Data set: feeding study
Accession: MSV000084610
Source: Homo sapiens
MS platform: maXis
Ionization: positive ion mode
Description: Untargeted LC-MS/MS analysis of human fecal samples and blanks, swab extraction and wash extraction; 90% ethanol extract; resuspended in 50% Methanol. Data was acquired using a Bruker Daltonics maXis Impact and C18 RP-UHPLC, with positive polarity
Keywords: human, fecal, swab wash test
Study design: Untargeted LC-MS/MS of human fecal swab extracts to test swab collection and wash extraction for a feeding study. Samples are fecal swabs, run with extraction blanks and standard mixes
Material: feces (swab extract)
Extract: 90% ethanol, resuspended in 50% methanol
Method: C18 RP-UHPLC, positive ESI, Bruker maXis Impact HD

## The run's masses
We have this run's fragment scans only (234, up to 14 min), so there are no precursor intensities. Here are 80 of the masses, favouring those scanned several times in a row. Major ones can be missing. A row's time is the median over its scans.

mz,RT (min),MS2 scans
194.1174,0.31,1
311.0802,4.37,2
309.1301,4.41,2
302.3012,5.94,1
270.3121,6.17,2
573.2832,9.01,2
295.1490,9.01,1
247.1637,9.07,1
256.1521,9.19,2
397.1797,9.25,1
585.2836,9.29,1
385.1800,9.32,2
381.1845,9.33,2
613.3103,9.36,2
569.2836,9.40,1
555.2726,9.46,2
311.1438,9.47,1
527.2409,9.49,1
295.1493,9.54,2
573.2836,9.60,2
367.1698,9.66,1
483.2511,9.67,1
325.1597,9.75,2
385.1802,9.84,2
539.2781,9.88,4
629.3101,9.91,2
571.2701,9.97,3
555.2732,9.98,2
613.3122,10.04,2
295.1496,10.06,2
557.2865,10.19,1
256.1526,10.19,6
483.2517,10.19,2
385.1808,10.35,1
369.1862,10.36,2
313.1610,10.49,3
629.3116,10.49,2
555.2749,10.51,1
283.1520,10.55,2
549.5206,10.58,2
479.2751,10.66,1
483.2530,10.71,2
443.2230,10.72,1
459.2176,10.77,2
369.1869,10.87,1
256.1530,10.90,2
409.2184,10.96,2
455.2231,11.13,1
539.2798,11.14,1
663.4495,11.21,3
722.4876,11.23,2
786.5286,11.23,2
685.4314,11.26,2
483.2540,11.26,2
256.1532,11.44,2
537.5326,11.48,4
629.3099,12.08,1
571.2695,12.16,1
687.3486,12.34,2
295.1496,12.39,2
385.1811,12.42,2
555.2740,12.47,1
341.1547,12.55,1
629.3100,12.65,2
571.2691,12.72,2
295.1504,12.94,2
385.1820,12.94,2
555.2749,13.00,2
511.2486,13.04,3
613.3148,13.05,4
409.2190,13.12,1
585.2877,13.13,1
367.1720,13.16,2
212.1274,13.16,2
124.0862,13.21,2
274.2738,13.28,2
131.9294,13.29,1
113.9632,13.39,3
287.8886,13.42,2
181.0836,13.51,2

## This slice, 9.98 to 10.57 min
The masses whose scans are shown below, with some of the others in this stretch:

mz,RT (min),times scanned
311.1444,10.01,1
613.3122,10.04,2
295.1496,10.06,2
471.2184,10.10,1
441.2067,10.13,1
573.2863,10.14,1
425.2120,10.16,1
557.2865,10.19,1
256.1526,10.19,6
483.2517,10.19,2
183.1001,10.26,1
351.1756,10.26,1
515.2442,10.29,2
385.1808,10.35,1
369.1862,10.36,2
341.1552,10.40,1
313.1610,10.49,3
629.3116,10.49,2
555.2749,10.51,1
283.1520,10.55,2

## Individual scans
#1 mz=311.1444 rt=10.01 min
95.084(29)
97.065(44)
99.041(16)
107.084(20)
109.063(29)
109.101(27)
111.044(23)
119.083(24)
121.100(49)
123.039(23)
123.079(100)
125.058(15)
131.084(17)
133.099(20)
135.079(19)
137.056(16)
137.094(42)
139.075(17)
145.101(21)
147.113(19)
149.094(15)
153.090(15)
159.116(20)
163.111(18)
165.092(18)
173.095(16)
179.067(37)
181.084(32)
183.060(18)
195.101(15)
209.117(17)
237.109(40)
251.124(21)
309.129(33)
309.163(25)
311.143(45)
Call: Mass differences fit C6H10O5 to 149.094.

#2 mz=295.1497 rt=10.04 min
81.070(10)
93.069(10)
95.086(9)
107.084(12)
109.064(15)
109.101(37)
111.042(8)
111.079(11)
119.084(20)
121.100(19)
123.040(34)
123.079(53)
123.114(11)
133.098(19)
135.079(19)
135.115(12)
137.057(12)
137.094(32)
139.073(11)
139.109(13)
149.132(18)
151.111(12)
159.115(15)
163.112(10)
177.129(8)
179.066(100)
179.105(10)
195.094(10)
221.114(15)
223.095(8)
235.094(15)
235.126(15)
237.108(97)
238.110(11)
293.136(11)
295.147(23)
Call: Best ion formula, uncertain: C14H24NaO5+. A better scan would help confirm this. (p = 0.59).
Peak formulas, by exact mass:
- m/z 81.070 C6H9+
- m/z 95.086 C7H11+
- m/z 109.101 C8H13+
- m/z 111.042 C4H8NaO2+
- m/z 139.109 C7H16NaO+
- m/z 151.111 C10H15O+
- m/z 163.112 C11H15O+
- m/z 177.129 C12H17O+
- m/z 221.114 C11H18NaO3+ (loss of C3H6O2)
- m/z 235.094 C11H16NaO4+ (loss of C3H8O)

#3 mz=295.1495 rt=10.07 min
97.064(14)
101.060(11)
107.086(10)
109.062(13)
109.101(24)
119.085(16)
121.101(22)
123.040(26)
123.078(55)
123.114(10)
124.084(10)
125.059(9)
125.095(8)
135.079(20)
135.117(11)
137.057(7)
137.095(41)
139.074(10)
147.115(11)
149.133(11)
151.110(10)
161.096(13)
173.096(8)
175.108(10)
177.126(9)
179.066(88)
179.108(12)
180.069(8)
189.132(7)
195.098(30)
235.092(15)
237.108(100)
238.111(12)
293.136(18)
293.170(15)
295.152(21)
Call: Best ion formula, uncertain: C14H24NaO5+. A better scan would help confirm this. (p = 0.64).
Peak formulas, by exact mass:
- m/z 101.060 C5H9O2+
- m/z 107.086 C8H11+
- m/z 109.062 C5H10NaO+
- m/z 109.101 C8H13+
- m/z 119.085 C9H11+
- m/z 135.079 C7H12NaO+
- m/z 135.117 C10H15+
- m/z 149.133 C11H17+
- m/z 151.110 C8H16NaO+
- m/z 161.096 C11H13O+
- m/z 173.096 C12H13O+
- m/z 175.108 C10H16NaO+
- m/z 235.092 C11H16NaO4+ (loss of C3H8O)

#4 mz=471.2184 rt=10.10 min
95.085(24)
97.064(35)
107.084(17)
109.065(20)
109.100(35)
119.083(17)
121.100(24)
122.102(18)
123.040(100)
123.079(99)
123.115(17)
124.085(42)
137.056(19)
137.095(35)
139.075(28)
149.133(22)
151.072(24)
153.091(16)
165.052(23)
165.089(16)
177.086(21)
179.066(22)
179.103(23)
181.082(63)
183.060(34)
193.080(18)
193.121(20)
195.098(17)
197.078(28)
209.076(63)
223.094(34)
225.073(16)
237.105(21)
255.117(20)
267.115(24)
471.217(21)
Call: Best ion formula, uncertain: C21H36NaO10+. A better scan would help confirm this. (p = 0.70).
Peak formulas, by exact mass:
- m/z 95.085 C7H11+
- m/z 97.064 C6H9O+
- m/z 109.065 C7H9O+
- m/z 149.133 C11H17+
- m/z 151.072 C7H12NaO2+
- m/z 153.091 C9H13O2+
- m/z 165.052 C7H10NaO3+
- m/z 165.089 C8H14NaO2+
- m/z 471.217 precursor

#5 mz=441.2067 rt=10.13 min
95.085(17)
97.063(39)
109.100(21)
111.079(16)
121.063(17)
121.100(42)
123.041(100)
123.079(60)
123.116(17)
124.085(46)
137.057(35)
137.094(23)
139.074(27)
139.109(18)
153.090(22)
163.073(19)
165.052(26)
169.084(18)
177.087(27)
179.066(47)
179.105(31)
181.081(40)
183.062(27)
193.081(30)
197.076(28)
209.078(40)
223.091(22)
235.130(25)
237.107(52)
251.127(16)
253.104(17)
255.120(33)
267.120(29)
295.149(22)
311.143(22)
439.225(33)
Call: C20H34NaO9+; most likely C20H34O9 as [M+Na]+. No structure assigned. A better scan would help confirm this. (p = 0.73).
Peak formulas, by exact mass:
- m/z 95.085 C7H11+
- m/z 97.063 C4H10NaO+
- m/z 139.109 C7H16NaO+
- m/z 165.052 C7H10NaO3+
- m/z 169.084 C7H14NaO3+

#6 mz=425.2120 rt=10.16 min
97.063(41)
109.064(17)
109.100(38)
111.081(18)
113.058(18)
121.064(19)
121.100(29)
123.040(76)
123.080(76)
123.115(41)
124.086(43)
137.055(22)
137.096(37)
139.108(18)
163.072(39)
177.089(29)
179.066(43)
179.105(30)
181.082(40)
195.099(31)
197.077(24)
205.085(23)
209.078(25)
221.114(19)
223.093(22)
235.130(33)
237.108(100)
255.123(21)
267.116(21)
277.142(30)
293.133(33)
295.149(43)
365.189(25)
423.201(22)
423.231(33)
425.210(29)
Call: Best ion formula, uncertain: C20H34NaO8+. A better scan would help confirm this. (p = 0.56).
Peak formulas, by exact mass:
- m/z 109.064 C7H9O+
- m/z 111.081 C7H11O+
- m/z 113.058 C4H10NaO2+
- m/z 139.108 C7H16NaO+
- m/z 221.114 C11H18NaO3+
- m/z 277.142 C14H22NaO4+
- m/z 293.133 C14H22NaO5+
- m/z 425.210 precursor

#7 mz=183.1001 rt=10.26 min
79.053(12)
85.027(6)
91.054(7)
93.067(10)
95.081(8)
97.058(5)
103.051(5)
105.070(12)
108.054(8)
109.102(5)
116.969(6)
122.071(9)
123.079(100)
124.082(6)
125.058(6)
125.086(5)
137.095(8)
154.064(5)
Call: Ion formula C10H15O3+; adduct and structure open. A better scan would help confirm this. (p = 0.90).
Peak formulas, by exact mass:
- m/z 79.053 C6H7+
- m/z 91.054 C7H7+ (loss of C3H8O3)
- m/z 105.070 C8H9+ (loss of C2H6O3)
- m/z 109.102 C8H13+ (loss of C2H2O3)

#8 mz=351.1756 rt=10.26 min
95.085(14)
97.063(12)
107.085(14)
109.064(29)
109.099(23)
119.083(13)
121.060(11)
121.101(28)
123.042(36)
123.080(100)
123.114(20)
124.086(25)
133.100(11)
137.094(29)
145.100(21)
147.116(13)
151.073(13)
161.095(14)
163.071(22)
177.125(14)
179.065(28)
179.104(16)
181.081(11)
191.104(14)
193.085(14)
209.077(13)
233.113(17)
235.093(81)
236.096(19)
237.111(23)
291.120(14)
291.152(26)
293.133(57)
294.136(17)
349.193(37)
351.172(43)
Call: Best ion formula, uncertain: C17H28NaO6+. (p = 0.72).
Peak formulas, by exact mass:
- m/z 95.085 C7H11+
- m/z 107.085 C8H11+
- m/z 147.116 C11H15+
- m/z 151.073 C7H12NaO2+
- m/z 177.125 C10H18NaO+
- m/z 191.104 C10H16NaO2+
- m/z 233.113 C12H18NaO3+
- m/z 235.093 C11H16NaO4+
- m/z 291.120 C14H20NaO5+ (loss of C3H8O)
- m/z 293.133 C14H22NaO5+ (loss of C3H6O)

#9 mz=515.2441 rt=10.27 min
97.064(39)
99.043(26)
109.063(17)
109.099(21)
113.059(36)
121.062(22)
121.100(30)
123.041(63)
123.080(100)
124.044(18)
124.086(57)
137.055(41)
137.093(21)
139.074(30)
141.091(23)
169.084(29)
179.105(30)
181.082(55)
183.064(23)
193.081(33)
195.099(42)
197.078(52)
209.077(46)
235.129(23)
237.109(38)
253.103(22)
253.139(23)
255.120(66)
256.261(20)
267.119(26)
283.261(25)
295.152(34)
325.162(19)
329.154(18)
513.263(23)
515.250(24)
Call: Best ion formula, uncertain: C21H35N6O9+. The call may need more than this one scan. (p = 0.64).
Peak formulas, by exact mass:
- m/z 99.043 C5H7O2+
- m/z 124.086 C6H10N3+
- m/z 141.091 C8H13O2+
- m/z 515.250 precursor

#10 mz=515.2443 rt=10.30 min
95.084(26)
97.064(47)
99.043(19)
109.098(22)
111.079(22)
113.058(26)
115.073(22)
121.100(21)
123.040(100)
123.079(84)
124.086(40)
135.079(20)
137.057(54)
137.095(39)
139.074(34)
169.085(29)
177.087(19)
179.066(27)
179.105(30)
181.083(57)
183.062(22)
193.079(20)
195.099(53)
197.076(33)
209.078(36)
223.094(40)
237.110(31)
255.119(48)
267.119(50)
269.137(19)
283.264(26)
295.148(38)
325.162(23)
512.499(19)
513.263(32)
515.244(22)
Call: Best ion formula, uncertain: C21H35N6O9+. The call may need more than this one scan. (p = 0.58).
Peak formulas, by exact mass:
- m/z 95.084 C7H11+
- m/z 97.064 C6H9O+
- m/z 124.086 C6H10N3+
- m/z 515.244 precursor

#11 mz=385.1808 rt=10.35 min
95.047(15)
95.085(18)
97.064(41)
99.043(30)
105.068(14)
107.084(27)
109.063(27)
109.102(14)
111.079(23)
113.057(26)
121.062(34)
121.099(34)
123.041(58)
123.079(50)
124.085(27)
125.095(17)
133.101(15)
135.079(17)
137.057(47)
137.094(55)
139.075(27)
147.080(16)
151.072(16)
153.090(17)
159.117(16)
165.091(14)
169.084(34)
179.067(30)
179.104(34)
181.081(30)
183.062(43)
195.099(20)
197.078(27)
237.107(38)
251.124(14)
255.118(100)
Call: By mass alone: 159.117 C12H15+, 109.102 C8H13+.

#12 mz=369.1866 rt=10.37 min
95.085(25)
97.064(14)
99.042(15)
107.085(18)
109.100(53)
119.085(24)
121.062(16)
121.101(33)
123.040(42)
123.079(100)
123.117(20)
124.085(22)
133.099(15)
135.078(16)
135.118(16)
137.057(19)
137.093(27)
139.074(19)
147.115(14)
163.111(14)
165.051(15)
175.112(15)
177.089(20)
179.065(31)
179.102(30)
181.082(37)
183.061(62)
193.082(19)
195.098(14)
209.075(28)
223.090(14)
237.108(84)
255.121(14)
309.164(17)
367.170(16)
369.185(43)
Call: Best ion formula, uncertain: C17H30NaO7+. A better scan would help confirm this. (p = 0.61).
Peak formulas, by exact mass:
- m/z 95.085 C7H11+
- m/z 99.042 C3H8NaO2+
- m/z 119.085 C9H11+
- m/z 123.117 C9H15+
- m/z 135.078 C7H12NaO+
- m/z 135.118 C10H15+
- m/z 165.051 C7H10NaO3+
- m/z 175.112 C12H15O+
- m/z 369.185 precursor

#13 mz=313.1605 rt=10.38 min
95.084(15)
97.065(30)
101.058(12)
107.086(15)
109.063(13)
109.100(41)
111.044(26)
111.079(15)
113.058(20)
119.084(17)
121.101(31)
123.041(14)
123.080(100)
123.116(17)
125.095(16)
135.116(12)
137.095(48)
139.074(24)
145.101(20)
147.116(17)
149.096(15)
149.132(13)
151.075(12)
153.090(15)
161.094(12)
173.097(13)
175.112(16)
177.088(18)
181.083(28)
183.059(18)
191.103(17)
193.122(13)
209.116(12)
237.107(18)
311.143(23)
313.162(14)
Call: Best ion formula, uncertain: C14H26NaO6+. This ion alone may not settle the call. (p = 0.54).
Peak formulas, by exact mass:
- m/z 97.065 C6H9O+
- m/z 101.058 C5H9O2+
- m/z 107.086 C8H11+
- m/z 109.063 C5H10NaO+
- m/z 111.044 C6H7O2+
- m/z 111.079 C5H12NaO+
- m/z 145.101 C11H13+
- m/z 149.096 C10H13O+
- m/z 151.075 C9H11O2+
- m/z 161.094 C9H14NaO+
- m/z 173.097 C12H13O+
- m/z 175.112 C12H15O+
- m/z 191.103 C10H16NaO2+
- m/z 313.162 precursor

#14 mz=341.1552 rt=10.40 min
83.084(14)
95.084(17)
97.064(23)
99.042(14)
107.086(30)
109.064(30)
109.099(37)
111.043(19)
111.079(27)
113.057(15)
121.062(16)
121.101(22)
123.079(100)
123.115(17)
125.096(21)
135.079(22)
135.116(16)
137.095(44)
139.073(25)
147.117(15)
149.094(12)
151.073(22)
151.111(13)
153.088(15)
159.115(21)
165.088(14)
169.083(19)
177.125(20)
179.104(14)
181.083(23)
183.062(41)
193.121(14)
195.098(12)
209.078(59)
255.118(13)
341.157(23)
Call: By mass alone: 83.084 C6H11+. Tentative formulas, best first: C15H26NaO7+ 0.09.

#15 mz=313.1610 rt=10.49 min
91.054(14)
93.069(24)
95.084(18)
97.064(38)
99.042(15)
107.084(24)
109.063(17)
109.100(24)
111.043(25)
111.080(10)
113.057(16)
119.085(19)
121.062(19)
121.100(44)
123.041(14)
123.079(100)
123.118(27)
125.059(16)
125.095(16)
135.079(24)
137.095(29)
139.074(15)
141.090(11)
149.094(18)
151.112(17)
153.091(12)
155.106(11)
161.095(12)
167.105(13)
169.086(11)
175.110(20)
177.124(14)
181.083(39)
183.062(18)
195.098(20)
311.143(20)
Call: Best ion formula, uncertain: C14H26NaO6+. This ion alone may not settle the call. (p = 0.61).
Peak formulas, by exact mass:
- m/z 91.054 C7H7+
- m/z 99.042 C3H8NaO2+
- m/z 111.080 C7H11O+
- m/z 113.057 C4H10NaO2+
- m/z 119.085 C9H11+
- m/z 123.118 C9H15+
- m/z 149.094 C8H14NaO+
- m/z 151.112 C10H15O+
- m/z 153.091 C9H13O2+
- m/z 167.105 C8H16NaO2+
- m/z 169.086 C9H13O3+
- m/z 175.110 C10H16NaO+
- m/z 177.124 C10H18NaO+

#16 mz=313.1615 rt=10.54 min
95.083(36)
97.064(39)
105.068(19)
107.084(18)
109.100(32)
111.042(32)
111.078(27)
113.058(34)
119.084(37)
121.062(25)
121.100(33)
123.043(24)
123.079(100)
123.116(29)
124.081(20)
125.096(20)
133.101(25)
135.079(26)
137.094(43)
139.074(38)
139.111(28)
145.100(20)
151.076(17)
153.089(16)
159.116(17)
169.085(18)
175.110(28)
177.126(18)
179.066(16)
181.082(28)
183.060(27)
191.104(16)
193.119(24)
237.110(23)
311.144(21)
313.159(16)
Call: Best ion formula, uncertain: C14H26NaO6+. This ion alone may not settle the call. (p = 0.56).
Peak formulas, by exact mass:
- m/z 111.078 C5H12NaO+
- m/z 125.096 C8H13O+
- m/z 133.101 C10H13+
- m/z 135.079 C7H12NaO+
- m/z 139.111 C9H15O+
- m/z 151.076 C9H11O2+
- m/z 153.089 C7H14NaO2+
- m/z 175.110 C10H16NaO+
- m/z 191.104 C10H16NaO2+
- m/z 193.119 C10H18NaO2+
- m/z 313.159 precursor

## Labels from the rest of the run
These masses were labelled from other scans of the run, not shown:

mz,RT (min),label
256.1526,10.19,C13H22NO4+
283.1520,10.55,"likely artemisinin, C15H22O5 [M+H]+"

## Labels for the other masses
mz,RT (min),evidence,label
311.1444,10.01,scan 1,unknown
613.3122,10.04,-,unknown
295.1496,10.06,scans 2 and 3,tentatively C14H24NaO5+
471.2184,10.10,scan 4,tentatively C21H36NaO10+
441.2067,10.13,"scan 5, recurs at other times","probably C20H34O9 [M+Na]+ (perhaps background, or a peak's tail)"
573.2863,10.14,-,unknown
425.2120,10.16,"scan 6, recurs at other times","tentatively C20H34NaO8+ (perhaps background, or a peak's tail)"
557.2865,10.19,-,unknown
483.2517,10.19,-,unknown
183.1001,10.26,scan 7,probably C10H15O3+
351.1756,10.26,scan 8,tentatively C17H28NaO6+
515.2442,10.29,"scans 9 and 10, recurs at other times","tentatively C21H35N6O9+ (perhaps background, or a peak's tail)"
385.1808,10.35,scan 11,unknown
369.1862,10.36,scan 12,tentatively C17H30NaO7+
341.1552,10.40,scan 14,unknown
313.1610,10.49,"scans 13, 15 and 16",tentatively C14H26NaO6+
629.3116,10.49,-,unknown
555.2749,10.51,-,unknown